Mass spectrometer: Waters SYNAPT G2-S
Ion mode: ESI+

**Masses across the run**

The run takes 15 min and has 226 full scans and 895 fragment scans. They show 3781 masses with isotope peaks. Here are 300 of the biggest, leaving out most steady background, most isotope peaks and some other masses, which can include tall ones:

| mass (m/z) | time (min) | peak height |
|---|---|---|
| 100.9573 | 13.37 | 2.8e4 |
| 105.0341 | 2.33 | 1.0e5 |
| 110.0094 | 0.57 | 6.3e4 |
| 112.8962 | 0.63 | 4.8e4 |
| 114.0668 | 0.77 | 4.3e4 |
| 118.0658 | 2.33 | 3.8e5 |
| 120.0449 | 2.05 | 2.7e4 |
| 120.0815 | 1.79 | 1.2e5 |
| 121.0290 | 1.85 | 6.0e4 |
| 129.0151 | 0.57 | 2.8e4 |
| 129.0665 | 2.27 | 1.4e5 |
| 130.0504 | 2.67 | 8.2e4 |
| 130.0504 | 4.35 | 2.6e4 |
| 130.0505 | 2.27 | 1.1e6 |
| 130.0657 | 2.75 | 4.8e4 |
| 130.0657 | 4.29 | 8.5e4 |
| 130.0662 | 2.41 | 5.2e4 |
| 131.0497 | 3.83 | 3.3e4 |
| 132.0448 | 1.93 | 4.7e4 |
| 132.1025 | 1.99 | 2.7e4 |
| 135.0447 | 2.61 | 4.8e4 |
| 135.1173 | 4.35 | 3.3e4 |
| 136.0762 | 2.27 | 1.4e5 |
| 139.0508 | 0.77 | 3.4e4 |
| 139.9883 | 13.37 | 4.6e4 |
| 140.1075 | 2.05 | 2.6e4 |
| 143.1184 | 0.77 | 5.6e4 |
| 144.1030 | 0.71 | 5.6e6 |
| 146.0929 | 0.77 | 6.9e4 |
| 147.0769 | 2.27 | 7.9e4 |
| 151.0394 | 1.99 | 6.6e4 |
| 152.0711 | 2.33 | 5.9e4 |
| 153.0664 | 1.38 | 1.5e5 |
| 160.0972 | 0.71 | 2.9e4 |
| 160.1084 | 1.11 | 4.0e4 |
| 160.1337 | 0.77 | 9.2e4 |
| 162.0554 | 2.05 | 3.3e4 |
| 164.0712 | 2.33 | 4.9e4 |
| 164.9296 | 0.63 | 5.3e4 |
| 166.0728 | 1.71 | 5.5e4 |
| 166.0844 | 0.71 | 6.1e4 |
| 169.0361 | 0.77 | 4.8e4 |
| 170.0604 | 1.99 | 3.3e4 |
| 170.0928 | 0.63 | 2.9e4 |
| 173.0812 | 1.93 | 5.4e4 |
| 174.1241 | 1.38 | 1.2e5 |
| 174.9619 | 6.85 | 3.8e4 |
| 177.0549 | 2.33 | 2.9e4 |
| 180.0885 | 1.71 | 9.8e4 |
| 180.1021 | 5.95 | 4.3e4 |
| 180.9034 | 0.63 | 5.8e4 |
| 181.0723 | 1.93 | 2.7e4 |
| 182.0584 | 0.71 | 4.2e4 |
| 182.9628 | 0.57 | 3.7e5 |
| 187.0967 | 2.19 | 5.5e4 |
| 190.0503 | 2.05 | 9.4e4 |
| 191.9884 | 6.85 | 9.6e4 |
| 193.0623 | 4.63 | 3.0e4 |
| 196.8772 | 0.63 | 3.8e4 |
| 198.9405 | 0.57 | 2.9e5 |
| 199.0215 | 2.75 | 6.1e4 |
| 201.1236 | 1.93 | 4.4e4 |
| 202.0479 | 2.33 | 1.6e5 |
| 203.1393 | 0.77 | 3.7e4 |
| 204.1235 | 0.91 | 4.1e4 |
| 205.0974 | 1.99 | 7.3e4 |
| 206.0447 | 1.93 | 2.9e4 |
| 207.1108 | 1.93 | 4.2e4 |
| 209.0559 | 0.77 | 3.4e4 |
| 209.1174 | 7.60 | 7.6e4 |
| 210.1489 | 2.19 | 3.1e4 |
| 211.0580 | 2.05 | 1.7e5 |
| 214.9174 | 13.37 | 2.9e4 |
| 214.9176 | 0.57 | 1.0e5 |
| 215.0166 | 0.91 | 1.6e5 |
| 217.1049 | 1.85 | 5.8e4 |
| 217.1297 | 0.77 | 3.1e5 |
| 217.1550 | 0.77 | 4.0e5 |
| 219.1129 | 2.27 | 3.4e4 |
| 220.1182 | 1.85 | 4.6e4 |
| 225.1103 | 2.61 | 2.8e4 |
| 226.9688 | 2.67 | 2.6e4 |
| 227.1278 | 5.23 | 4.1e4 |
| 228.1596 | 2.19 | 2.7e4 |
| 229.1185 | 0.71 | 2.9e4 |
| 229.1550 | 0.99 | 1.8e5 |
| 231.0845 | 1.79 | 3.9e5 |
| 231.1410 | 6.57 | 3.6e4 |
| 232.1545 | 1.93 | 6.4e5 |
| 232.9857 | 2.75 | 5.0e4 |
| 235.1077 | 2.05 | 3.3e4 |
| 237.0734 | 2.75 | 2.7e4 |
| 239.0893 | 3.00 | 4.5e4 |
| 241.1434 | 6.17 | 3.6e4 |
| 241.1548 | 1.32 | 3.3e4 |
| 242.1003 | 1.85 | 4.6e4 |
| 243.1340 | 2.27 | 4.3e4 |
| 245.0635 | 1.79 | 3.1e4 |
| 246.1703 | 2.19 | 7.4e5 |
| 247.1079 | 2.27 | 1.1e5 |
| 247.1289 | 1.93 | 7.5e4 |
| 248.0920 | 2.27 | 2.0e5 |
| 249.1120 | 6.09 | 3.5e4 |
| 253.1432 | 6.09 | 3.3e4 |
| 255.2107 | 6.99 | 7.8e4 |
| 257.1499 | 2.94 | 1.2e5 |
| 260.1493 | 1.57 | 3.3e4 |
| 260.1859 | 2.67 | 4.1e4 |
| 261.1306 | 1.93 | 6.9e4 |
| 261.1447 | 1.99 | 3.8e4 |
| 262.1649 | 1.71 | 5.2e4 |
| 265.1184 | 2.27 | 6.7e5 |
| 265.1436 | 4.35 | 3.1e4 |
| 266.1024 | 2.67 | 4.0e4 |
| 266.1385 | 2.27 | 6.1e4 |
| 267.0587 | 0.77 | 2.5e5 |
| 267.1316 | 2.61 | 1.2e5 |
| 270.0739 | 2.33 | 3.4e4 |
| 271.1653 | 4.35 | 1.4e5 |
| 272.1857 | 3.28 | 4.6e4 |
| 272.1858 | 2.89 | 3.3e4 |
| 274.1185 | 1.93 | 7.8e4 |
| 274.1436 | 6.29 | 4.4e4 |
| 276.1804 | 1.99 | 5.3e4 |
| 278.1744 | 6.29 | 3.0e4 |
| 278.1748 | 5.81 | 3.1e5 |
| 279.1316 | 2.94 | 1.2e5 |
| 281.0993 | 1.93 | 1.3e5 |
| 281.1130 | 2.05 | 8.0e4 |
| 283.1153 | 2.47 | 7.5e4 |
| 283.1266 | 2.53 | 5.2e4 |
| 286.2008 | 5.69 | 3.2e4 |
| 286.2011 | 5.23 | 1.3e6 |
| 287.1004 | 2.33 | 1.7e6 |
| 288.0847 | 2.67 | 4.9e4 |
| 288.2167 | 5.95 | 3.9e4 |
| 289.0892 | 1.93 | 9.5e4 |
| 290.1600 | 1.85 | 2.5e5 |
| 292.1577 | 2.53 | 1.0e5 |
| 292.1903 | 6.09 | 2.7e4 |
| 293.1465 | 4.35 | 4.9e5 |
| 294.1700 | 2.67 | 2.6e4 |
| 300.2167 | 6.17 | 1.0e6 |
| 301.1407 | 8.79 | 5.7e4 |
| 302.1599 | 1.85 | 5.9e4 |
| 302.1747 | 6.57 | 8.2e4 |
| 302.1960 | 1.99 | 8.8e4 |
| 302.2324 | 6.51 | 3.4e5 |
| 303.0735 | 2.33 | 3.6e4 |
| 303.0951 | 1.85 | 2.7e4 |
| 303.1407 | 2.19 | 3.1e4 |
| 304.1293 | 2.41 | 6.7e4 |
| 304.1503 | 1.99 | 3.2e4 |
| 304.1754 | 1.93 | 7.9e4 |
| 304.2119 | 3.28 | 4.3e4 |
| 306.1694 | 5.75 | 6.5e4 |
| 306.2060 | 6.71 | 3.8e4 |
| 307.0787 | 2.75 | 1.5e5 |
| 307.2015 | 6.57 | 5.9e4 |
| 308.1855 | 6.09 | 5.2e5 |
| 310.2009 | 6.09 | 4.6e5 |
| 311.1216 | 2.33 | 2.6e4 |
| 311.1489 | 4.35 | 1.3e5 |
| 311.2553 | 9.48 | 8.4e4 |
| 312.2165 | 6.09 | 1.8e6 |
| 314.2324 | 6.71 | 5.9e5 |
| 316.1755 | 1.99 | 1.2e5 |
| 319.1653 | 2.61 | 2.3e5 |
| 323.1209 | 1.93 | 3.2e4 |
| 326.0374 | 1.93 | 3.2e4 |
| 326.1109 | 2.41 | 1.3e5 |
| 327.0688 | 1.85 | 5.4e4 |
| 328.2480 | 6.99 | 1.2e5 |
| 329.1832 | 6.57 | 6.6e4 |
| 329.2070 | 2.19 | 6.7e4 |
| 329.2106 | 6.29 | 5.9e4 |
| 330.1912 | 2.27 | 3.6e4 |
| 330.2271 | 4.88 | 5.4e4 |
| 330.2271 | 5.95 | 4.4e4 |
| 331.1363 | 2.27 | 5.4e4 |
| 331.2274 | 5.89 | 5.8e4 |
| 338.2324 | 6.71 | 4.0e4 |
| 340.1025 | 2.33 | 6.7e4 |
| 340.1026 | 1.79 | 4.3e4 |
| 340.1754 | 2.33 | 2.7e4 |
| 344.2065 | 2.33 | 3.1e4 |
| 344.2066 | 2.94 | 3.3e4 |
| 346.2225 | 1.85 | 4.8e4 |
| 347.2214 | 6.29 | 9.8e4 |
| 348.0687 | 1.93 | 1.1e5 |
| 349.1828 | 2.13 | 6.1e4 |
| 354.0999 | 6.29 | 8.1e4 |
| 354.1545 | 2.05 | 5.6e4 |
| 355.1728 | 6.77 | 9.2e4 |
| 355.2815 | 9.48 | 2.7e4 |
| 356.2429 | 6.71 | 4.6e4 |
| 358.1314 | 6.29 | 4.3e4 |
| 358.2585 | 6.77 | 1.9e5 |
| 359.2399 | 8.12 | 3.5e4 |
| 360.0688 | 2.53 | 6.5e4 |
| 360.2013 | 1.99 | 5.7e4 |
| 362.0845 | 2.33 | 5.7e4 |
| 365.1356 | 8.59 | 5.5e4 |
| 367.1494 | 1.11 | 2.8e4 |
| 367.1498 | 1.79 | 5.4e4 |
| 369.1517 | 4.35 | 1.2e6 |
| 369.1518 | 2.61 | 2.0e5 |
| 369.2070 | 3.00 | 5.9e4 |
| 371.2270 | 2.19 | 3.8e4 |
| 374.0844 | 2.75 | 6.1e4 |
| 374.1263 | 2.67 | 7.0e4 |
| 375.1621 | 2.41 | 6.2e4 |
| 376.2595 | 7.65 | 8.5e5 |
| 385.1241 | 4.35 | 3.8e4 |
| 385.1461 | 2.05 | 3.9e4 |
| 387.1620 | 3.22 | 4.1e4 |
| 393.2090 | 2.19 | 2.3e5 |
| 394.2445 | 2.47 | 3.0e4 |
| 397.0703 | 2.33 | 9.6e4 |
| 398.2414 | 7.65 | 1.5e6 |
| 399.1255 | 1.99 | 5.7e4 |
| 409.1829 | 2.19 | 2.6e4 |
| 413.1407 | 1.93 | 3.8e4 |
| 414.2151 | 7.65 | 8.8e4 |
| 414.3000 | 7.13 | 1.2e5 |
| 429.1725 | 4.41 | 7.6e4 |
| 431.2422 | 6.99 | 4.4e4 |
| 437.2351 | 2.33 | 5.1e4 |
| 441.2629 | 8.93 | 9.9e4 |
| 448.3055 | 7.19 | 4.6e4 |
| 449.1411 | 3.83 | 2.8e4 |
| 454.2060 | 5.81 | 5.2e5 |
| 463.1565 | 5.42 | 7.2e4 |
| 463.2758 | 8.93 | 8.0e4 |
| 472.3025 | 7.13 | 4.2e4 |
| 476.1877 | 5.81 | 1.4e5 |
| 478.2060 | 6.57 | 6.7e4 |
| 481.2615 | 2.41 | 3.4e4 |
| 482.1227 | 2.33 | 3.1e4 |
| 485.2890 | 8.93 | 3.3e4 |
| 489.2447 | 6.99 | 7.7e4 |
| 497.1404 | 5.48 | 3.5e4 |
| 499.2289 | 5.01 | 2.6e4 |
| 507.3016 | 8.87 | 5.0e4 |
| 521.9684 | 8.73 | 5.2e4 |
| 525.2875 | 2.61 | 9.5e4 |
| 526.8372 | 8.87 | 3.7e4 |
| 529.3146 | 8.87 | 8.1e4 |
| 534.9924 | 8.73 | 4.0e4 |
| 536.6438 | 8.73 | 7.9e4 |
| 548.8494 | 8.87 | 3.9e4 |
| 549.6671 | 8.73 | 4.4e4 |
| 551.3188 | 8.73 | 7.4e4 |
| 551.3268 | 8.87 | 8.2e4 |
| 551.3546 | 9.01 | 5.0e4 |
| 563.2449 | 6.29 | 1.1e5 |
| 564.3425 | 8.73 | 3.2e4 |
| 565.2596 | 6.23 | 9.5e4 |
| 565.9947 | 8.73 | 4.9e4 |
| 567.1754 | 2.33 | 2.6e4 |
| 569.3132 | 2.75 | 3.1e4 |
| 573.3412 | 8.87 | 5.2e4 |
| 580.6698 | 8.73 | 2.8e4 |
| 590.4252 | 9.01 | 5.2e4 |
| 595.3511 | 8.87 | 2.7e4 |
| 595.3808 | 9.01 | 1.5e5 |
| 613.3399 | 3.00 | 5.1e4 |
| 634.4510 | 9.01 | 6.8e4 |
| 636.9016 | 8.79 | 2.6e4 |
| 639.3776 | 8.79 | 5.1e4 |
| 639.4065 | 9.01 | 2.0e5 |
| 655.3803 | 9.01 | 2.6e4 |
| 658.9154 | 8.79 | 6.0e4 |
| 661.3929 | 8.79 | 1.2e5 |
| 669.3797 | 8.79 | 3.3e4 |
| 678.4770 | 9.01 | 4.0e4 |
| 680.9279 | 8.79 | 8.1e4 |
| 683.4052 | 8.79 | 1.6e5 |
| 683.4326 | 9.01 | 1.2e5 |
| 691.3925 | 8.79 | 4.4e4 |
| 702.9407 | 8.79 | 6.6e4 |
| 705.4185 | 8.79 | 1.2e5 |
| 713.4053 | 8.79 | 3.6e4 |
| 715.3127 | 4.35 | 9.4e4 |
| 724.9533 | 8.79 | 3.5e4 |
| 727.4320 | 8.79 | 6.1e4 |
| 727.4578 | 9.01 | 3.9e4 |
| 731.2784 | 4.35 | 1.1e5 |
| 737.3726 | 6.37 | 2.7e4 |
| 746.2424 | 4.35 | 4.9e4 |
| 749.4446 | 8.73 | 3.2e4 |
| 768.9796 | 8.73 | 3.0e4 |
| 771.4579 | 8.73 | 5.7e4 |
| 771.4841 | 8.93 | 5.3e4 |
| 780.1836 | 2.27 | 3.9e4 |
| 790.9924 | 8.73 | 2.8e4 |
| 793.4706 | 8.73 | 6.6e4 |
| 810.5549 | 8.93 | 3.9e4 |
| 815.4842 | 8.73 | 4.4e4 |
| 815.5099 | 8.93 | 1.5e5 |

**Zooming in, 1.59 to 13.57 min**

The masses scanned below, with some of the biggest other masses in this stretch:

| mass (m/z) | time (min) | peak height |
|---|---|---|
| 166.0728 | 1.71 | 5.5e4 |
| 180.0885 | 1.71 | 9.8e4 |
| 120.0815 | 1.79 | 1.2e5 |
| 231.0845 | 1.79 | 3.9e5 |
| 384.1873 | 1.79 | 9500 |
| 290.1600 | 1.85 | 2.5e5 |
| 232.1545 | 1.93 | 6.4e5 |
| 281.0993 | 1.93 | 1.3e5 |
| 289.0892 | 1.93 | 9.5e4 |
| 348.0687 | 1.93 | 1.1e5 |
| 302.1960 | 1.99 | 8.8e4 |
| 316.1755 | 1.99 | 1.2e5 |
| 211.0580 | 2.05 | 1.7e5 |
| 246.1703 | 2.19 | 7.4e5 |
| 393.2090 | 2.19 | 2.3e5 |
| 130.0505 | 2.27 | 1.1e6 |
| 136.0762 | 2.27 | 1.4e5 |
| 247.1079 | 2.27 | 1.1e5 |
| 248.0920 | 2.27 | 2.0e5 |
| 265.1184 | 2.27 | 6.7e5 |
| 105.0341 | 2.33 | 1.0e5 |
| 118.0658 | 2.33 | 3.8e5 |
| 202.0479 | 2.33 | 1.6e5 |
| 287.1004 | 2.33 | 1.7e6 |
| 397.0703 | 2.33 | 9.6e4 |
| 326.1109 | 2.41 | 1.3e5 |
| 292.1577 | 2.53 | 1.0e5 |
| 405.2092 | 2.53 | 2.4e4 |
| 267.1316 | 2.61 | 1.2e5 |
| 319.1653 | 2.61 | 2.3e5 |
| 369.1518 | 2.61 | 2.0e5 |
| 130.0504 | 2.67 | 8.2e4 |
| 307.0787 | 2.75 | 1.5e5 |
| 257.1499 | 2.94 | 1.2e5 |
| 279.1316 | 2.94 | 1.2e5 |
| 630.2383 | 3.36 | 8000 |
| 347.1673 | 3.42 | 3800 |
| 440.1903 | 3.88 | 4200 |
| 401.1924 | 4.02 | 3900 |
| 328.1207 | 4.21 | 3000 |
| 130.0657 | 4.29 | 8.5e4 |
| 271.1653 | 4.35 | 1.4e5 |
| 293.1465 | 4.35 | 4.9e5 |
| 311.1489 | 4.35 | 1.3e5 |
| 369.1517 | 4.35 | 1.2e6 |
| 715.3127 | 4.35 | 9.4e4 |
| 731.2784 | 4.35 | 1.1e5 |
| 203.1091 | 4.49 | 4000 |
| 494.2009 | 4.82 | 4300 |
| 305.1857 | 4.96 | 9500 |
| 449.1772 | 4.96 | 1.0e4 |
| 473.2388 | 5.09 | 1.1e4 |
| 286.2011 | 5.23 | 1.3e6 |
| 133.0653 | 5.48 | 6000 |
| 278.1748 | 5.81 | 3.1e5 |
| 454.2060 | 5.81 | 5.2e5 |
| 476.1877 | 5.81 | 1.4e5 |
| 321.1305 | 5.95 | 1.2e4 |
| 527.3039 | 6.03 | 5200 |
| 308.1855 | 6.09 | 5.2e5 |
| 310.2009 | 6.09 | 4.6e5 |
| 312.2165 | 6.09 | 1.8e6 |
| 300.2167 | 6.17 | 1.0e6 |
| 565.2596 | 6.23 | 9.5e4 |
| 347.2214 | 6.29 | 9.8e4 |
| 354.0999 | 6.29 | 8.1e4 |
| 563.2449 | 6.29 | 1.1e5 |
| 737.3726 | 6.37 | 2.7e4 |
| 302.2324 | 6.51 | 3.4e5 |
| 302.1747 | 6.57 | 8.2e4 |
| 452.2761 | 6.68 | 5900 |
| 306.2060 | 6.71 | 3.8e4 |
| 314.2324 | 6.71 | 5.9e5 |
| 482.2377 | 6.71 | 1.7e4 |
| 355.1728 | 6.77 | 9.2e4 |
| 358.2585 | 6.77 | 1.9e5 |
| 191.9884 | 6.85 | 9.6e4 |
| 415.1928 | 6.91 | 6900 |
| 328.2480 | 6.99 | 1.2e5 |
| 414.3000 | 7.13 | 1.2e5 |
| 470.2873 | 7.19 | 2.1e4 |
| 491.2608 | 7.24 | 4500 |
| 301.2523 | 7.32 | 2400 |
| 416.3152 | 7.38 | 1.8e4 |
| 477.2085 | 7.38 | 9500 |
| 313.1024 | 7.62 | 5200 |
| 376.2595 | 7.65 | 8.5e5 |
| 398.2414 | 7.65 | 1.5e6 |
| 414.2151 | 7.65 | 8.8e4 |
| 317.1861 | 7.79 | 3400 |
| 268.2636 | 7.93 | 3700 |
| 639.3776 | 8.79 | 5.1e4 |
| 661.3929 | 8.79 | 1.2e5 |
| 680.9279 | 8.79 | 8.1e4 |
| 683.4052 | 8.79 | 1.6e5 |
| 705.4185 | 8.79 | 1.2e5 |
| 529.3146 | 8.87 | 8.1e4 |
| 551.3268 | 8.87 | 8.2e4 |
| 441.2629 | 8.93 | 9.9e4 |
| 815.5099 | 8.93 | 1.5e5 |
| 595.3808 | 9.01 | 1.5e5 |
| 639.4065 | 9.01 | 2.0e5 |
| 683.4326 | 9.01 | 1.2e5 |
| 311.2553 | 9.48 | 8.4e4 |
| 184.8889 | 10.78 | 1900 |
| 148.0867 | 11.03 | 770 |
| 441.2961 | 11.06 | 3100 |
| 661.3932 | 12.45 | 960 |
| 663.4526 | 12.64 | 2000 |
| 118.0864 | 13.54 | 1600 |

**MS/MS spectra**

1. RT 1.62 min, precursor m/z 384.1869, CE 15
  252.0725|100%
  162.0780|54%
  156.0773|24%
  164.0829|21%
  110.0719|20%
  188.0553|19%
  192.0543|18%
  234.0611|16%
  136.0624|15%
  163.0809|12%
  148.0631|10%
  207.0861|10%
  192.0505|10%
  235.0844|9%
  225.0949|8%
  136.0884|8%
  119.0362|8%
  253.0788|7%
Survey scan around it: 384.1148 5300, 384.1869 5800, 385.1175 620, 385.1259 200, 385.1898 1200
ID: No annotation. The spectrum may be mixed.

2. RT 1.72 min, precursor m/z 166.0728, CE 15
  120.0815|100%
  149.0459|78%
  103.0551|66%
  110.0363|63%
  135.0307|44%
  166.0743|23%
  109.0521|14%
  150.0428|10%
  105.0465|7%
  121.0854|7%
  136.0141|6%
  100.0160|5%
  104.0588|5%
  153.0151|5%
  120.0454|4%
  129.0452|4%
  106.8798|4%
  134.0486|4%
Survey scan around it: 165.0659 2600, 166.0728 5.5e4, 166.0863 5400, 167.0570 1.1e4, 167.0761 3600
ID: C6H8N5O+; most likely C6H7N5O as [M+H]+. No structure assigned.
Peaks:
- 110.0363 C4H4N3O+ loss of C2H4N2
- 135.0307 C5H3N4O+ loss of CH5N
- 149.0459 C6H5N4O+ loss of NH3
- 166.0743 C6H8N5O+ precursor
Chance of each structure for C6H7N5O [M+H]+:
- 1-Methylguanine, Cn1c(N)nc2nc[nH]c2c1=O: 0.19
- 2-(methylamino)-1,7-dihydropurin-6-one, CNc1nc2nc[nH]c2c(=O)[nH]1: 0.06
- Cn1c(=O)[nH]c2[nH]cnc2c1=N: 0.05
- other: 0.70

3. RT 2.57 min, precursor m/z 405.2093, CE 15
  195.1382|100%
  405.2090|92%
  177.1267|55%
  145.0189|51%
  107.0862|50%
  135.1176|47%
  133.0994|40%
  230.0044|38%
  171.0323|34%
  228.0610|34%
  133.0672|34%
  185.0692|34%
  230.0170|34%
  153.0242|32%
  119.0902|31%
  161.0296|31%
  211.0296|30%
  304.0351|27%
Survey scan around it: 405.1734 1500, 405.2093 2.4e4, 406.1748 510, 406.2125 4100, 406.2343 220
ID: Low-mass fragments fit 135.1176 C10H15+, 107.0862 C8H11+.

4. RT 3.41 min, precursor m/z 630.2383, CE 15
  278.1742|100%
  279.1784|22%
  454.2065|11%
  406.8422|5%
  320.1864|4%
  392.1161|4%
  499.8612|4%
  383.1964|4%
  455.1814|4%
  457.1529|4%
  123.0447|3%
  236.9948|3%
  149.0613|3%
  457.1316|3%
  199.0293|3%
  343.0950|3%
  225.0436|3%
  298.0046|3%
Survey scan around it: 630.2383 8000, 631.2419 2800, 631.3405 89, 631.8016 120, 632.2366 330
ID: Tentative composition C28H40NO15+.
Peaks:
- 278.1742 C16H24NO3+
- 320.1864 C18H26NO4+
- 454.2065 C22H32NO9+

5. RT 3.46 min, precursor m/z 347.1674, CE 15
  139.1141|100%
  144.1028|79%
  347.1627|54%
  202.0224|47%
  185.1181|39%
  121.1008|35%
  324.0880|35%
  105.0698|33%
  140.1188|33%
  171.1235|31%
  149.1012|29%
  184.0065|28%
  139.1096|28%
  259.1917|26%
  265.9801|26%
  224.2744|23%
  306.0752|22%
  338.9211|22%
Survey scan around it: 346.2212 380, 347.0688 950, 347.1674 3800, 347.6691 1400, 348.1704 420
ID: Tentative composition C16H27O8+. This ion alone may not settle the call. The spectrum may be mixed.

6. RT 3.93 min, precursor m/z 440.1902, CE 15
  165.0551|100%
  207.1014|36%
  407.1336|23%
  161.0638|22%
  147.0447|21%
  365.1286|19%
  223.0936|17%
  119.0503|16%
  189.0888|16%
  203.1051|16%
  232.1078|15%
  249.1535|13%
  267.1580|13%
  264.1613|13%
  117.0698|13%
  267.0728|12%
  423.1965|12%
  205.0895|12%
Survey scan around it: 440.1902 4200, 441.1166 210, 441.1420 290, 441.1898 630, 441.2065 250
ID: Losses from the precursor: C6H8O6 to 264.1613. Low-mass fragments fit 117.0698 C9H9+.

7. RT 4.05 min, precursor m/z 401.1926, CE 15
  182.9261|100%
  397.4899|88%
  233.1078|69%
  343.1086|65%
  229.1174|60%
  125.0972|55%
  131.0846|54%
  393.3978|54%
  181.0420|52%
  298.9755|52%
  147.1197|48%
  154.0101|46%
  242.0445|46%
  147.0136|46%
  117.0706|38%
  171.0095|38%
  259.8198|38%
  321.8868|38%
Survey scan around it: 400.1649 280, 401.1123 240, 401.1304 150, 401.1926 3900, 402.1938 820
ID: Tentative composition C21H30NaO6+. This ion alone may not settle the call. Much of the strong signal is not assigned to this ion.

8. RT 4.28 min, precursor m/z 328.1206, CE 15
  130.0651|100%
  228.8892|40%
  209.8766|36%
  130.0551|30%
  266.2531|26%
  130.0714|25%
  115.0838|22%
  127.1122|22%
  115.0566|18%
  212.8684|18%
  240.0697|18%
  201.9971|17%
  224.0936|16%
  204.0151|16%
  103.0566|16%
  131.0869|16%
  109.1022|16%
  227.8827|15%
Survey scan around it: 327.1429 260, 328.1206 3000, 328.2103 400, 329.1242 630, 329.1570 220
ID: Low-mass fragments fit 130.0651 C9H8N+, 109.1022 C8H13+. Commonly read as 130.0651 (indole methylene), though other structures fit.

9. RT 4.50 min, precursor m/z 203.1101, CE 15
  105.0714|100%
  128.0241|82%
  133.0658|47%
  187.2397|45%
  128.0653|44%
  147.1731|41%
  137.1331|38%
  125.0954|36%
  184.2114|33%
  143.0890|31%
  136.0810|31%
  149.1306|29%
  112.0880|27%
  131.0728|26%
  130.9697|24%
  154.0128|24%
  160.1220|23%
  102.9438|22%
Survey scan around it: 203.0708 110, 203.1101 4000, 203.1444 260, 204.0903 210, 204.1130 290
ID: Losses from the precursor: C2H4O2 to 143.0890. Low-mass fragments fit 137.1331 C10H17+.

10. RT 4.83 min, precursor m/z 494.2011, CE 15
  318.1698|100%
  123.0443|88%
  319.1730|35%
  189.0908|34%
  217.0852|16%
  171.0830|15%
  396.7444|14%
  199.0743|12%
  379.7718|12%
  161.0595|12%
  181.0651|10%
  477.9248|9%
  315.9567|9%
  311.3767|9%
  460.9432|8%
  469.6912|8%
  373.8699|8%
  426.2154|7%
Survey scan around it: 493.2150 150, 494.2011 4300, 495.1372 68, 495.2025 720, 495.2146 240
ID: Losses from the precursor: C6H8O6 to 318.1698.

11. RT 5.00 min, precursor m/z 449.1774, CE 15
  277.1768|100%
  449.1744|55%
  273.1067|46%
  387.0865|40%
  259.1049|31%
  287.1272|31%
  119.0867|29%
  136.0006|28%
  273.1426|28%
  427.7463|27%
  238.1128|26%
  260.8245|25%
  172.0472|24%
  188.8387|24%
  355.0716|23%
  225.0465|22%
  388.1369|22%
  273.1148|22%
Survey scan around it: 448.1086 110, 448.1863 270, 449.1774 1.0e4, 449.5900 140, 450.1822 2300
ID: Losses from the precursor: C6H10O5 to 287.1272. Low-mass fragments fit 119.0867 C9H11+.

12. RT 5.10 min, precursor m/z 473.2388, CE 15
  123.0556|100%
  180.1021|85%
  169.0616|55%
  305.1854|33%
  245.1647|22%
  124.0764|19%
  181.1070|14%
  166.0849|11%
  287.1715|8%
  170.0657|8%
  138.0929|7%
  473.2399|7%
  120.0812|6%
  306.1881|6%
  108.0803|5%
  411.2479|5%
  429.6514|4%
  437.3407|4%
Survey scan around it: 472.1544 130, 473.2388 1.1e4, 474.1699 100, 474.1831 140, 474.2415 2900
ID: Tentative composition C24H33N4O6+. This spectrum alone may not be enough to confirm it.
Peaks:
- 108.0803 C7H10N+
- 120.0812 C8H10N+
- 123.0556 C6H7N2O+
- 124.0764 C7H10NO+
- 138.0929 C8H12NO+
- 169.0616 C7H9N2O3+
- 180.1021 C10H14NO2+
- 245.1647 C15H21N2O+
- 287.1715 C12H23N4O4+
- 305.1854 C17H25N2O3+
- 473.2399 C24H33N4O6+ precursor
Chance of each structure for C24H32N4O6 [M+H]+:
- CC(C)C(NC(=O)C1CCCN1C(=O)C(Cc1ccccc1)NC(=O)C1CCC(=O)N1)C(=O)O (in silico): 0.12
- other: 0.88

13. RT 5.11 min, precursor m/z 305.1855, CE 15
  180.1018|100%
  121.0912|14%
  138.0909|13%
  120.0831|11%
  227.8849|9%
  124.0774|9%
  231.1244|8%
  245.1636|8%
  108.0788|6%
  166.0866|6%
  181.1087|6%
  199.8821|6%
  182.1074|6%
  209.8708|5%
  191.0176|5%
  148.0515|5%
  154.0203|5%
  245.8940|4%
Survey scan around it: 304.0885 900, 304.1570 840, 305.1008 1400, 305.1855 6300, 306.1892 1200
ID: Tentative formulas, best first: C17H25N2O3+ 0.24.

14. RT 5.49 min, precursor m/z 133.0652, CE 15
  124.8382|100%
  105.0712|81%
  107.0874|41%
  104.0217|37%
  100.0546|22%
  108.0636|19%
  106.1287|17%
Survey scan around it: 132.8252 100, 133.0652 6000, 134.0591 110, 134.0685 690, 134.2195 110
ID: Ion formula C9H9O+; adduct and structure open. May be an in-source fragment. Much of the strong signal is not assigned to this ion.

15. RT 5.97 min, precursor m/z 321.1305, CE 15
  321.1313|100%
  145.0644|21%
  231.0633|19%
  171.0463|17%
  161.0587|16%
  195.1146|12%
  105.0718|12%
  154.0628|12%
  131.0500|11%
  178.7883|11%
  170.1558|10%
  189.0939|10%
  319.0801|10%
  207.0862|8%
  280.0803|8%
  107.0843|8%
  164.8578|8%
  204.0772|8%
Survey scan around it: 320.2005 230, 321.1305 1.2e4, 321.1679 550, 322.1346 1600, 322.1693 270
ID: Tentative composition C15H22NaO6+. This ion alone may not settle the call.

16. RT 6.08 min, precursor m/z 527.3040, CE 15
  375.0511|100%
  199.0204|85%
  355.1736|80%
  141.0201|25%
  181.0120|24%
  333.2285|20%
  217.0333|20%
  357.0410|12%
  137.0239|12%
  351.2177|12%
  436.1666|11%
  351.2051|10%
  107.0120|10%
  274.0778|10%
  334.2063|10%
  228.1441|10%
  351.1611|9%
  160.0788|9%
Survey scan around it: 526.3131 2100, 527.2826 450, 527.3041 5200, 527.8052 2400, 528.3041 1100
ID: Unassigned.

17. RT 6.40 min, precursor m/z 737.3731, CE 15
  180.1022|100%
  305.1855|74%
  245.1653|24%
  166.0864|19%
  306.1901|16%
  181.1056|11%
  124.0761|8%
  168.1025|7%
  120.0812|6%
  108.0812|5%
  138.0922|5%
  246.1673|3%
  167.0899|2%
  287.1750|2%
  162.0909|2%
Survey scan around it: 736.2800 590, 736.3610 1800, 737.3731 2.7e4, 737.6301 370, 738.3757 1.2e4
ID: Low-mass fragments fit 120.0812 C8H10N+, 108.0812 C7H10N+.

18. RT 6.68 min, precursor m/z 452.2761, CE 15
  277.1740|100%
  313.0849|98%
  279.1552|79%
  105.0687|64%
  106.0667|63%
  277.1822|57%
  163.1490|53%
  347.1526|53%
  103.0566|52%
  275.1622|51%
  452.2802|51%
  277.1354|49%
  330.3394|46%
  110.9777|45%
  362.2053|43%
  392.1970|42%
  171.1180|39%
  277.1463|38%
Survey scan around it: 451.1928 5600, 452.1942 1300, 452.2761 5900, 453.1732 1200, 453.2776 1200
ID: Tentative composition C26H39NNaO4+. This ion alone may not settle the call. Much of the strong signal is not assigned to this ion.

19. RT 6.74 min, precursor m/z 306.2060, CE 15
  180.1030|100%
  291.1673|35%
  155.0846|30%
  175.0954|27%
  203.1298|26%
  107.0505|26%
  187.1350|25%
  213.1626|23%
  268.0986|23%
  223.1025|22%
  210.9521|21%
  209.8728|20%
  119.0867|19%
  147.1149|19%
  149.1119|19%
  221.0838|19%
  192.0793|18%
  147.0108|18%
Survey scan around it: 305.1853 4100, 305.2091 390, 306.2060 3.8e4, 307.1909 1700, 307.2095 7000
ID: Tentative composition C18H28NO3+. Much of the strong signal is not assigned to this ion.

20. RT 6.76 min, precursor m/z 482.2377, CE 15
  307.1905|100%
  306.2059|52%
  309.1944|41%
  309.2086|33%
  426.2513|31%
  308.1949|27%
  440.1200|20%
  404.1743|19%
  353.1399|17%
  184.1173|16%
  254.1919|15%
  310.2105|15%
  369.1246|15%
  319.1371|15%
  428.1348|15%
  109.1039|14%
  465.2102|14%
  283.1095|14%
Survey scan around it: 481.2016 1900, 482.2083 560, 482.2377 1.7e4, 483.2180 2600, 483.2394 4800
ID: Losses from the precursor: NH3 to 465.2102, C6H8O6 to 306.2059.

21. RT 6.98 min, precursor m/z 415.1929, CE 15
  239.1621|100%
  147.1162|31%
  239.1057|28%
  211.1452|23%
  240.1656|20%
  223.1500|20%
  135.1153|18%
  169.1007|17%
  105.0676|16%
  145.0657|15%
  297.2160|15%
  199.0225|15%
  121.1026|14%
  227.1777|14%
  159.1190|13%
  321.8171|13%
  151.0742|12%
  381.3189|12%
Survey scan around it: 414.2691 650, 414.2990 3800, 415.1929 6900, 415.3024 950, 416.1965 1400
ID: Losses from the precursor: C6H8O6 to 239.1621. Low-mass fragments fit 121.1026 C9H13+.

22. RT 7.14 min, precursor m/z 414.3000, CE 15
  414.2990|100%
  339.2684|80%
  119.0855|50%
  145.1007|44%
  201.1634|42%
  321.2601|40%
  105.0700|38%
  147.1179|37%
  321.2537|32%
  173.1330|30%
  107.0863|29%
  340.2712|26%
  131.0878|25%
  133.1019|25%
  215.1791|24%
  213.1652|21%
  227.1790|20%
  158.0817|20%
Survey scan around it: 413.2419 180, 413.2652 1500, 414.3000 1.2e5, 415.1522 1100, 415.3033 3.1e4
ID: Ion formula C26H40NO3+; adduct and structure open. Likely class: Steroids and steroid derivatives.
Peaks:
- 105.0700 C8H9+
- 107.0863 C8H11+
- 119.0855 C9H11+
- 133.1019 C10H13+
- 145.1007 C11H13+
- 147.1179 C11H15+
- 158.0817 C7H12NO3+
- 173.1330 C13H17+
- 201.1634 C15H21+
- 213.1652 C16H21+
- 215.1791 C16H23+
- 227.1790 C17H23+
- 321.2601 C24H33+ loss of C2H7NO3
- 339.2684 C24H35O+ loss of C2H5NO2
- 414.2990 C26H40NO3+ precursor

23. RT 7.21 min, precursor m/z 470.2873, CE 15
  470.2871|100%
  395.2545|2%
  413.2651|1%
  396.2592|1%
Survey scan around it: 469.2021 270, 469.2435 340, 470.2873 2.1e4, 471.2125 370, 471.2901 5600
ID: C26H41NNaO5+; most likely C26H41NO5 as [M+Na]+. No structure assigned. Likely class: Steroids and steroid derivatives.
Peaks:
- 395.2545 C24H36NaO3+ loss of C2H5NO2
- 413.2651 C24H38NaO4+ loss of C2H3NO
- 470.2871 C26H41NNaO5+ precursor
Chance of each structure for C26H41NO5 [M+Na]+:
- CC(CCC(=O)NCC(=O)O)C1CCC2C3CCC4CC(=O)CCC4(C)C3CC(O)C12C (in silico): 0.14
- CC(CCC(=O)NCC(=O)O)C1CCC2C3C(O)CC4CC(=O)CCC4(C)C3CCC12C (in silico): 0.04
- CC(CCC(=O)NCC(=O)O)C1CCC2C3C(O)CC4CCCCC4(C)C3CC(=O)C12C (in silico): 0.03
- other: 0.79

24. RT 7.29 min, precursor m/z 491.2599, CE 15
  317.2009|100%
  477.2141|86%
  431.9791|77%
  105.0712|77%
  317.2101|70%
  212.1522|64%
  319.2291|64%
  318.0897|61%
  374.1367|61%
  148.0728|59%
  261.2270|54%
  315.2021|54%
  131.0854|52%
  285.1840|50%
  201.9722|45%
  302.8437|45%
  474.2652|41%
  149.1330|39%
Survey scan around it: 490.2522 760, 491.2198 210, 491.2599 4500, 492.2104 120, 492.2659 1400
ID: Low-mass fragments fit 149.1330 C11H17+, 131.0854 C10H11+, 105.0712 C8H9+.

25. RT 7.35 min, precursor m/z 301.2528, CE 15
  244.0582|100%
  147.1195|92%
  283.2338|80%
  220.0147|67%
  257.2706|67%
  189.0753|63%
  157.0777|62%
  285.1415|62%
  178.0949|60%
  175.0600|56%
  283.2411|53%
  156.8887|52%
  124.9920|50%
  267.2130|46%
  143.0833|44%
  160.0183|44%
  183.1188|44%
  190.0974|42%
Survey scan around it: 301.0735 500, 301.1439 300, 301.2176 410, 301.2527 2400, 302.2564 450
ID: Tentative composition C21H33O+. This scan alone may not settle the call. Much of the strong signal is not assigned to this ion. The spectrum may be mixed.

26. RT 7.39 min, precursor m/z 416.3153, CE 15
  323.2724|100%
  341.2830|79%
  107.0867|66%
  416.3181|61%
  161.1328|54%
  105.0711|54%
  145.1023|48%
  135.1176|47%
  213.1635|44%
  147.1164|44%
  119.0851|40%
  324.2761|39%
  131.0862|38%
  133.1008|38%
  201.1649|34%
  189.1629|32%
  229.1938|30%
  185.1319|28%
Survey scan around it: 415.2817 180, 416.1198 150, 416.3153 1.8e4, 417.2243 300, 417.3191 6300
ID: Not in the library, but it fragments like FA 20:4 amide of glycine offset by +54.0470 = +C4H6. Likely C26H41NO3, observed as [M+H]+. The scaffold is a hypothesis.
Peaks:
- 105.0711 C8H9+
- 107.0867 C8H11+
- 119.0851 C9H11+
- 131.0862 C10H11+
- 133.1008 C10H13+
- 135.1176 C10H15+
- 145.1023 C11H13+
- 147.1164 C11H15+
- 161.1328 C12H17+
- 185.1319 C14H17+
- 189.1629 C14H21+
- 201.1649 C15H21+
- 213.1635 C16H21+
- 323.2724 C24H35+ loss of C2H7NO3
- 341.2830 C24H37O+ loss of C2H5NO2
- 416.3181 C26H42NO3+ precursor

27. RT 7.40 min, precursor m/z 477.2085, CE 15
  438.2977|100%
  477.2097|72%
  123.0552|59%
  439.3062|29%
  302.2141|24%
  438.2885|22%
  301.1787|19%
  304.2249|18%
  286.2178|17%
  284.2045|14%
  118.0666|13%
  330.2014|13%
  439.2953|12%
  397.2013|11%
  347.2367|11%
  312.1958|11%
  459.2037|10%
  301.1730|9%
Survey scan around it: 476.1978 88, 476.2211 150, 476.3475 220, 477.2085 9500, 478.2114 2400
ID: Losses from the precursor: C6H8O6 to 301.1787.

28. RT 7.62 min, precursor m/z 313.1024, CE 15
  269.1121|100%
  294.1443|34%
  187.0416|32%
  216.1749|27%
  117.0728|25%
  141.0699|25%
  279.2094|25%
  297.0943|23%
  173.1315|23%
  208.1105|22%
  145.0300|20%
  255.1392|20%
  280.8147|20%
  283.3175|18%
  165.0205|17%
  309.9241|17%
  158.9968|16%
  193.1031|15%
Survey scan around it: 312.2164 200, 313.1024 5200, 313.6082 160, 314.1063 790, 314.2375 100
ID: Losses from the precursor: CO2 to 269.1121. Low-mass fragments fit 141.0699 C11H9+.

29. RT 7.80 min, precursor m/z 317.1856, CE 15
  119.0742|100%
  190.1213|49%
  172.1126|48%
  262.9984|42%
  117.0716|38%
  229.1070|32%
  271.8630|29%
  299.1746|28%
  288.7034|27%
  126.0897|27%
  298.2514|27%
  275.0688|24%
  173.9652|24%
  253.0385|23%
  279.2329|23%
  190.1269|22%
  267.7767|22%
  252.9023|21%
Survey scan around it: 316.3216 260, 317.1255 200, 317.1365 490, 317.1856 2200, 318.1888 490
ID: Tentative composition C18H25N2O3+. Much of the strong signal is not assigned to this ion. The spectrum may be mixed.

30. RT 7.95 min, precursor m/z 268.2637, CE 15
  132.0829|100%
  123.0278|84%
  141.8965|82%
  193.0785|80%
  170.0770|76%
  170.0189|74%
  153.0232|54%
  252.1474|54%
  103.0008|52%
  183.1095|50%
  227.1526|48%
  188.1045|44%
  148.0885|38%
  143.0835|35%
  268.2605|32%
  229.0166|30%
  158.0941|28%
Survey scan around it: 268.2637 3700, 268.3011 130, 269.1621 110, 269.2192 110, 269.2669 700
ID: Tentative composition C17H34NO+. May be an in-source fragment. Much of the strong signal is not assigned to this ion.

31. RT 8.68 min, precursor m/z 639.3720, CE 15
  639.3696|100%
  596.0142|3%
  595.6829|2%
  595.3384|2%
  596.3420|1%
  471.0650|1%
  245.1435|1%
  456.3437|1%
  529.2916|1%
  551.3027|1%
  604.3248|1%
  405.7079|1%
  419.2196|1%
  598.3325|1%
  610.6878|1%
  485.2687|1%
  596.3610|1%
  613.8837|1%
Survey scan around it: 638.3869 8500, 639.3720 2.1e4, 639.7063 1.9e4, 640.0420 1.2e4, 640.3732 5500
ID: Likely multiply charged ion. This ion alone may not settle the call. The spectrum may be mixed.

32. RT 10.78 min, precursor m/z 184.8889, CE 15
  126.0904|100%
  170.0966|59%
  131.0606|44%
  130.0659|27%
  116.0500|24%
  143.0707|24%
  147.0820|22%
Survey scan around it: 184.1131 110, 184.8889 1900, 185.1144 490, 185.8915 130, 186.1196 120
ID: No annotation.

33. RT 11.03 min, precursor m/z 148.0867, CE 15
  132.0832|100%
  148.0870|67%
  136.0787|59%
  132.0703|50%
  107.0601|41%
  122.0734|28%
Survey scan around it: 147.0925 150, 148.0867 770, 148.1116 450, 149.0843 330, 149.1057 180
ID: Tentative composition C8H10N3+. This ion alone may not settle the call. Much of the strong signal is not assigned to this ion. The spectrum may be mixed.

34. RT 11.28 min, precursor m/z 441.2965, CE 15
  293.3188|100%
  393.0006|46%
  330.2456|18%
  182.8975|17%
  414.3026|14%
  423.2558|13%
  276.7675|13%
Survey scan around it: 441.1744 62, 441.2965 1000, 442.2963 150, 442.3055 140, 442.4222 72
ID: Tentative composition C26H42NaO4+. This ion alone may not settle the call.

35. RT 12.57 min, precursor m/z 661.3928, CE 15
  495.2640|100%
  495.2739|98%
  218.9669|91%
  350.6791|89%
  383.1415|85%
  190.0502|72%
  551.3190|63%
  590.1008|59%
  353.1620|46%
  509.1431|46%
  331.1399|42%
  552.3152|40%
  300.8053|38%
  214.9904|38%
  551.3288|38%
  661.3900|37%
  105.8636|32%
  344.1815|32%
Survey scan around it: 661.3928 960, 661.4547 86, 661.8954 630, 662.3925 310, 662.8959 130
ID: Tentative composition C35H58NaO10+. This spectrum alone may not be enough to confirm it. Much of the strong signal is not assigned to this ion. The spectrum may be mixed.

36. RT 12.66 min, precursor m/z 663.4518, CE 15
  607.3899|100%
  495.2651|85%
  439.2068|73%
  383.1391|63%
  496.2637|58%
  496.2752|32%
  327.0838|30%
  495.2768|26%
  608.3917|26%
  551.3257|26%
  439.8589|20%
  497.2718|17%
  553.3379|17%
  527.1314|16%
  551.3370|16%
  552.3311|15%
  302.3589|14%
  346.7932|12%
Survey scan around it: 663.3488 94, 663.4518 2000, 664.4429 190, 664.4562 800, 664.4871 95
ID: Ion formula C42H64O4P+; adduct and structure open. Likely class: Organic phosphoric acids and derivatives.
Peaks:
- 383.1391 C22H24O4P+
- 439.2068 C26H32O4P+
- 495.2651 C30H40O4P+
- 551.3257 C34H48O4P+
- 607.3899 C38H56O4P+ loss of C4H8
Chance of each structure for C42H63O4P [M+H]+:
- Tris(2,4-di-tert-butylphenyl)phosphate, CC(C)(C)c1ccc(OP(=O)(Oc2ccc(C(C)(C)C)cc2C(C)(C)C)Oc2ccc(C(C)(C)C)cc2C(C)(C)C)c(C(C)(C)C)c1: 0.30
- tris(2,6-ditert-butylphenyl) phosphate, CC(C)(C)c1cccc(C(C)(C)C)c1OP(=O)(Oc1c(C(C)(C)C)cccc1C(C)(C)C)Oc1c(C(C)(C)C)cccc1C(C)(C)C: 0.03
- other: 0.67

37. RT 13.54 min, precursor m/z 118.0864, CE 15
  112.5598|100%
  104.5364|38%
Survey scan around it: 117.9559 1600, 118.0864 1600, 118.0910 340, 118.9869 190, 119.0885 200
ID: Tentative composition C5H12NO2+. This scan alone may not settle the call. Much of the strong signal is not assigned to this ion. The spectrum may be mixed.

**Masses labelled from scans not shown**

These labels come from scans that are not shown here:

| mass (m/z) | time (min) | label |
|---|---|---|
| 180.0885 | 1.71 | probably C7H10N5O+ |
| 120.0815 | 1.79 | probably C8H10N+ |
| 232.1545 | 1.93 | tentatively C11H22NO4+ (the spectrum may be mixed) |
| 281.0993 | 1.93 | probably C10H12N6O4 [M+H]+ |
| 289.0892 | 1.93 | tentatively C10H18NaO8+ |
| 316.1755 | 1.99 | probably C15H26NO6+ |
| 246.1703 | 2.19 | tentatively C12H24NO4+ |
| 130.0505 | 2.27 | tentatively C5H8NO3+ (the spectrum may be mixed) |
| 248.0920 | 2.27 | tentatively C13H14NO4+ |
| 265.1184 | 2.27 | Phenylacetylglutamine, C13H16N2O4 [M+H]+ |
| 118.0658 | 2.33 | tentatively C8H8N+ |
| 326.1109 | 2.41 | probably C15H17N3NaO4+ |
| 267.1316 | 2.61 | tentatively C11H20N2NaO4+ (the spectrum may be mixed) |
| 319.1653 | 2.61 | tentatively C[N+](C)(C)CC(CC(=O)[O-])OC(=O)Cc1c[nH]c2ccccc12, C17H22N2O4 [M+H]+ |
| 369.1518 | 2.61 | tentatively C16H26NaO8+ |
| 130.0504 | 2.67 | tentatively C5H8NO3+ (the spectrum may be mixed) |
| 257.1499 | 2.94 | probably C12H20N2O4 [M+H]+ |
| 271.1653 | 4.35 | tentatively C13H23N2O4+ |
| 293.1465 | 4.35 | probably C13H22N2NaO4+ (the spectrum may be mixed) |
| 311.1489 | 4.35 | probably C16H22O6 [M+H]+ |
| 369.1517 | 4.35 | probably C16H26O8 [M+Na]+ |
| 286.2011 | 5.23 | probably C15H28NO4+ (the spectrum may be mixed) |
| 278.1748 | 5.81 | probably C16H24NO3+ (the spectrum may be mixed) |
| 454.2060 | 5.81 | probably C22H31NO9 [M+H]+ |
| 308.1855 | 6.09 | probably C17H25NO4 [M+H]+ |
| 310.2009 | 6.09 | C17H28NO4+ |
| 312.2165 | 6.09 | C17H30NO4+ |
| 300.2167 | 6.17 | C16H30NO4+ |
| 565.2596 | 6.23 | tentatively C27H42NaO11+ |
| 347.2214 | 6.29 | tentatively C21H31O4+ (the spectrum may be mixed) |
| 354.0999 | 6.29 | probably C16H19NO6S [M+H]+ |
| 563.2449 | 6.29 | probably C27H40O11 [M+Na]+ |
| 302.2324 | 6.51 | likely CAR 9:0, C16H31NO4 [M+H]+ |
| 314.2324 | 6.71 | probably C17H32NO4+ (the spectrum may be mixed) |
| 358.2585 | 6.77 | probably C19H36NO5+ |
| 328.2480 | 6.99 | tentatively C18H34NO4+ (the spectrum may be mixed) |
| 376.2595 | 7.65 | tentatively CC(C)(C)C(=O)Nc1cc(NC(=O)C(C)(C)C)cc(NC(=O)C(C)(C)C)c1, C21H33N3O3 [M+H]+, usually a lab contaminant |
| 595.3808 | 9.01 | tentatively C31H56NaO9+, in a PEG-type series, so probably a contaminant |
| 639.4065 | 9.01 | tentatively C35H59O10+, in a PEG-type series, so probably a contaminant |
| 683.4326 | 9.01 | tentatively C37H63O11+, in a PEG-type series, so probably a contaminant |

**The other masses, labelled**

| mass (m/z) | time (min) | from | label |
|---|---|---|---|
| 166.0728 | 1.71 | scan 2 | probably C6H7N5O [M+H]+ |
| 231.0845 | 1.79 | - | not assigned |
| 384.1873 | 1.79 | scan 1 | not assigned |
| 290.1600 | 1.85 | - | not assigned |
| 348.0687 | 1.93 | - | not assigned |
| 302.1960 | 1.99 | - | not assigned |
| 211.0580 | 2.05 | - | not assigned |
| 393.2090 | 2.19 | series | probably a PEG-type polymer or detergent, in a series 44.026 Da apart in neutral mass |
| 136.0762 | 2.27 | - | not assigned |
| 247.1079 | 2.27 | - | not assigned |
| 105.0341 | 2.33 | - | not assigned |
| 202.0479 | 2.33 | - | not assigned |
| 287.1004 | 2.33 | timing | probably [M+Na]+ of the molecule that gives 265.1184 (Phenylacetylglutamine) |
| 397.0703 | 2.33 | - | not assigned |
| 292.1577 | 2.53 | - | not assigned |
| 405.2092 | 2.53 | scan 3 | not assigned |
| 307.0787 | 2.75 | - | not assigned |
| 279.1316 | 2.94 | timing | probably [M+Na]+ of the molecule that gives 257.1499 (C12H20N2O4) |
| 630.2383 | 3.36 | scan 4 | tentatively C28H40NO15+ |
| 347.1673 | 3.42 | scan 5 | tentatively C16H27O8+ (the spectrum may be mixed) |
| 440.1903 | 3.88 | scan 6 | not assigned |
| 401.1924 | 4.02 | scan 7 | tentatively C21H30NaO6+ (the spectrum may be mixed) |
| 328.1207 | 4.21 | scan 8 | not assigned |
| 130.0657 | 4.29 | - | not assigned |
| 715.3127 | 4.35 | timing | probably [2M+Na]+ of the molecule that gives 369.1517 (C16H26O8) |
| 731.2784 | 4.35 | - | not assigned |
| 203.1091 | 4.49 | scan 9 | not assigned |
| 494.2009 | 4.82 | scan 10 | not assigned |
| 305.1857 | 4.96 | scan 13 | not assigned |
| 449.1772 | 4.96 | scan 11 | not assigned |
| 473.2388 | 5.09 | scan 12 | tentatively C24H33N4O6+ |
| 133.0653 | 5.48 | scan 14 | probably C9H9O+ (the spectrum may be mixed) |
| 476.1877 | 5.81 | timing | probably [M+Na]+ of the molecule that gives 454.2060 (C22H31NO9) |
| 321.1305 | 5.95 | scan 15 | tentatively C15H22NaO6+ |
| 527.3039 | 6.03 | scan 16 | not assigned |
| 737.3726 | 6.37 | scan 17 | not assigned |
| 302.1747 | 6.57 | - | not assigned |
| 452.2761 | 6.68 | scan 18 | tentatively C26H39NNaO4+ (the spectrum may be mixed) |
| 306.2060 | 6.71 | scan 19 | tentatively C18H28NO3+ (the spectrum may be mixed) |
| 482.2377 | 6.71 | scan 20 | not assigned |
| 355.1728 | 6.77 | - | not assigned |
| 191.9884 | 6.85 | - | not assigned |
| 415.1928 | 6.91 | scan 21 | not assigned |
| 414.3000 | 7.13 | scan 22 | C26H40NO3+ |
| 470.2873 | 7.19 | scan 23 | probably C26H41NO5 [M+Na]+ |
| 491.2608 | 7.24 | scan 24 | not assigned |
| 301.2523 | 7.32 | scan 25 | tentatively C21H33O+ (the spectrum may be mixed) |
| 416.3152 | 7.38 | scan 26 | probably C26H41NO3 [M+H]+ |
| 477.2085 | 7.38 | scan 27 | not assigned |
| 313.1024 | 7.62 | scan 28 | not assigned |
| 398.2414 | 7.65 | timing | probably [M+Na]+ of the molecule that gives 376.2595 (C21H33N3O3), usually a lab contaminant |
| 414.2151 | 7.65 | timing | probably [M+K]+ of the molecule that gives 376.2595 (C21H33N3O3), usually a lab contaminant |
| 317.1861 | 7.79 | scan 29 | tentatively C18H25N2O3+ (the spectrum may be mixed) |
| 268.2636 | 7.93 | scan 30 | tentatively C17H34NO+ (the spectrum may be mixed) |
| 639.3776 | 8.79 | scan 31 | probably a multiply charged ion, in a PEG-type series, so probably a contaminant |
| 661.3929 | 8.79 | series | probably a PEG-type polymer or detergent, in a series 44.026 Da apart in neutral mass |
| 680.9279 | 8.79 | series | probably a PEG-type polymer or detergent, in a series 44.026 Da apart in neutral mass |
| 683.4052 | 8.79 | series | probably a PEG-type polymer or detergent, in a series 44.026 Da apart in neutral mass |
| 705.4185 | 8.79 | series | probably a PEG-type polymer or detergent, in a series 44.026 Da apart in neutral mass |
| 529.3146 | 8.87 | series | probably a PEG-type polymer or detergent, in a series 44.026 Da apart in neutral mass |
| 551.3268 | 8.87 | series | probably a PEG-type polymer or detergent, in a series 44.026 Da apart in neutral mass |
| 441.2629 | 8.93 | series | probably a PEG-type polymer or detergent, in a series 44.026 Da apart in neutral mass |
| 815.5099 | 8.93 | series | probably a PEG-type polymer or detergent, in a series 44.026 Da apart in neutral mass |
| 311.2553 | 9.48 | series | probably a PEG-type polymer or detergent, in a series 44.026 Da apart in neutral mass |
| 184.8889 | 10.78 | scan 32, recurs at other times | not assigned (perhaps background, or a peak's tail) |
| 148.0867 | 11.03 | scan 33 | tentatively C8H10N3+ (the spectrum may be mixed) |
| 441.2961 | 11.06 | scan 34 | tentatively C26H42NaO4+ |
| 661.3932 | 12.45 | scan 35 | tentatively C35H58NaO10+ (the spectrum may be mixed) |
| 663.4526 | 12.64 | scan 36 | C42H64O4P+ |
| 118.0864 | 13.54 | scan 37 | tentatively C5H12NO2+ (the spectrum may be mixed) |

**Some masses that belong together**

- At 2.27 min, 2 masses probably come from one molecule, Phenylacetylglutamine (C13H16N2O4): 265.1184 [M+H]+ and 287.1004 [M+Na]+.
- At 2.94 min, 2 masses probably come from one molecule, C12H20N2O4: 257.1499 [M+H]+ and 279.1316 [M+Na]+.
- At 4.35 min, 2 masses probably come from one molecule, C16H26O8: 369.1517 [M+Na]+ and 715.3127 [2M+Na]+.
- At 5.81 min, 2 masses probably come from one molecule, C22H31NO9: 454.2060 [M+H]+ and 476.1877 [M+Na]+.
- At 7.65 min, 3 masses probably come from one molecule, tentatively CC(C)(C)C(=O)Nc1cc(NC(=O)C(C)(C)C)cc(NC(=O)C(C)(C)C)c1 (C21H33N3O3), usually a lab contaminant: 376.2595 [M+H]+, 398.2414 [M+Na]+ and 414.2151 [M+K]+.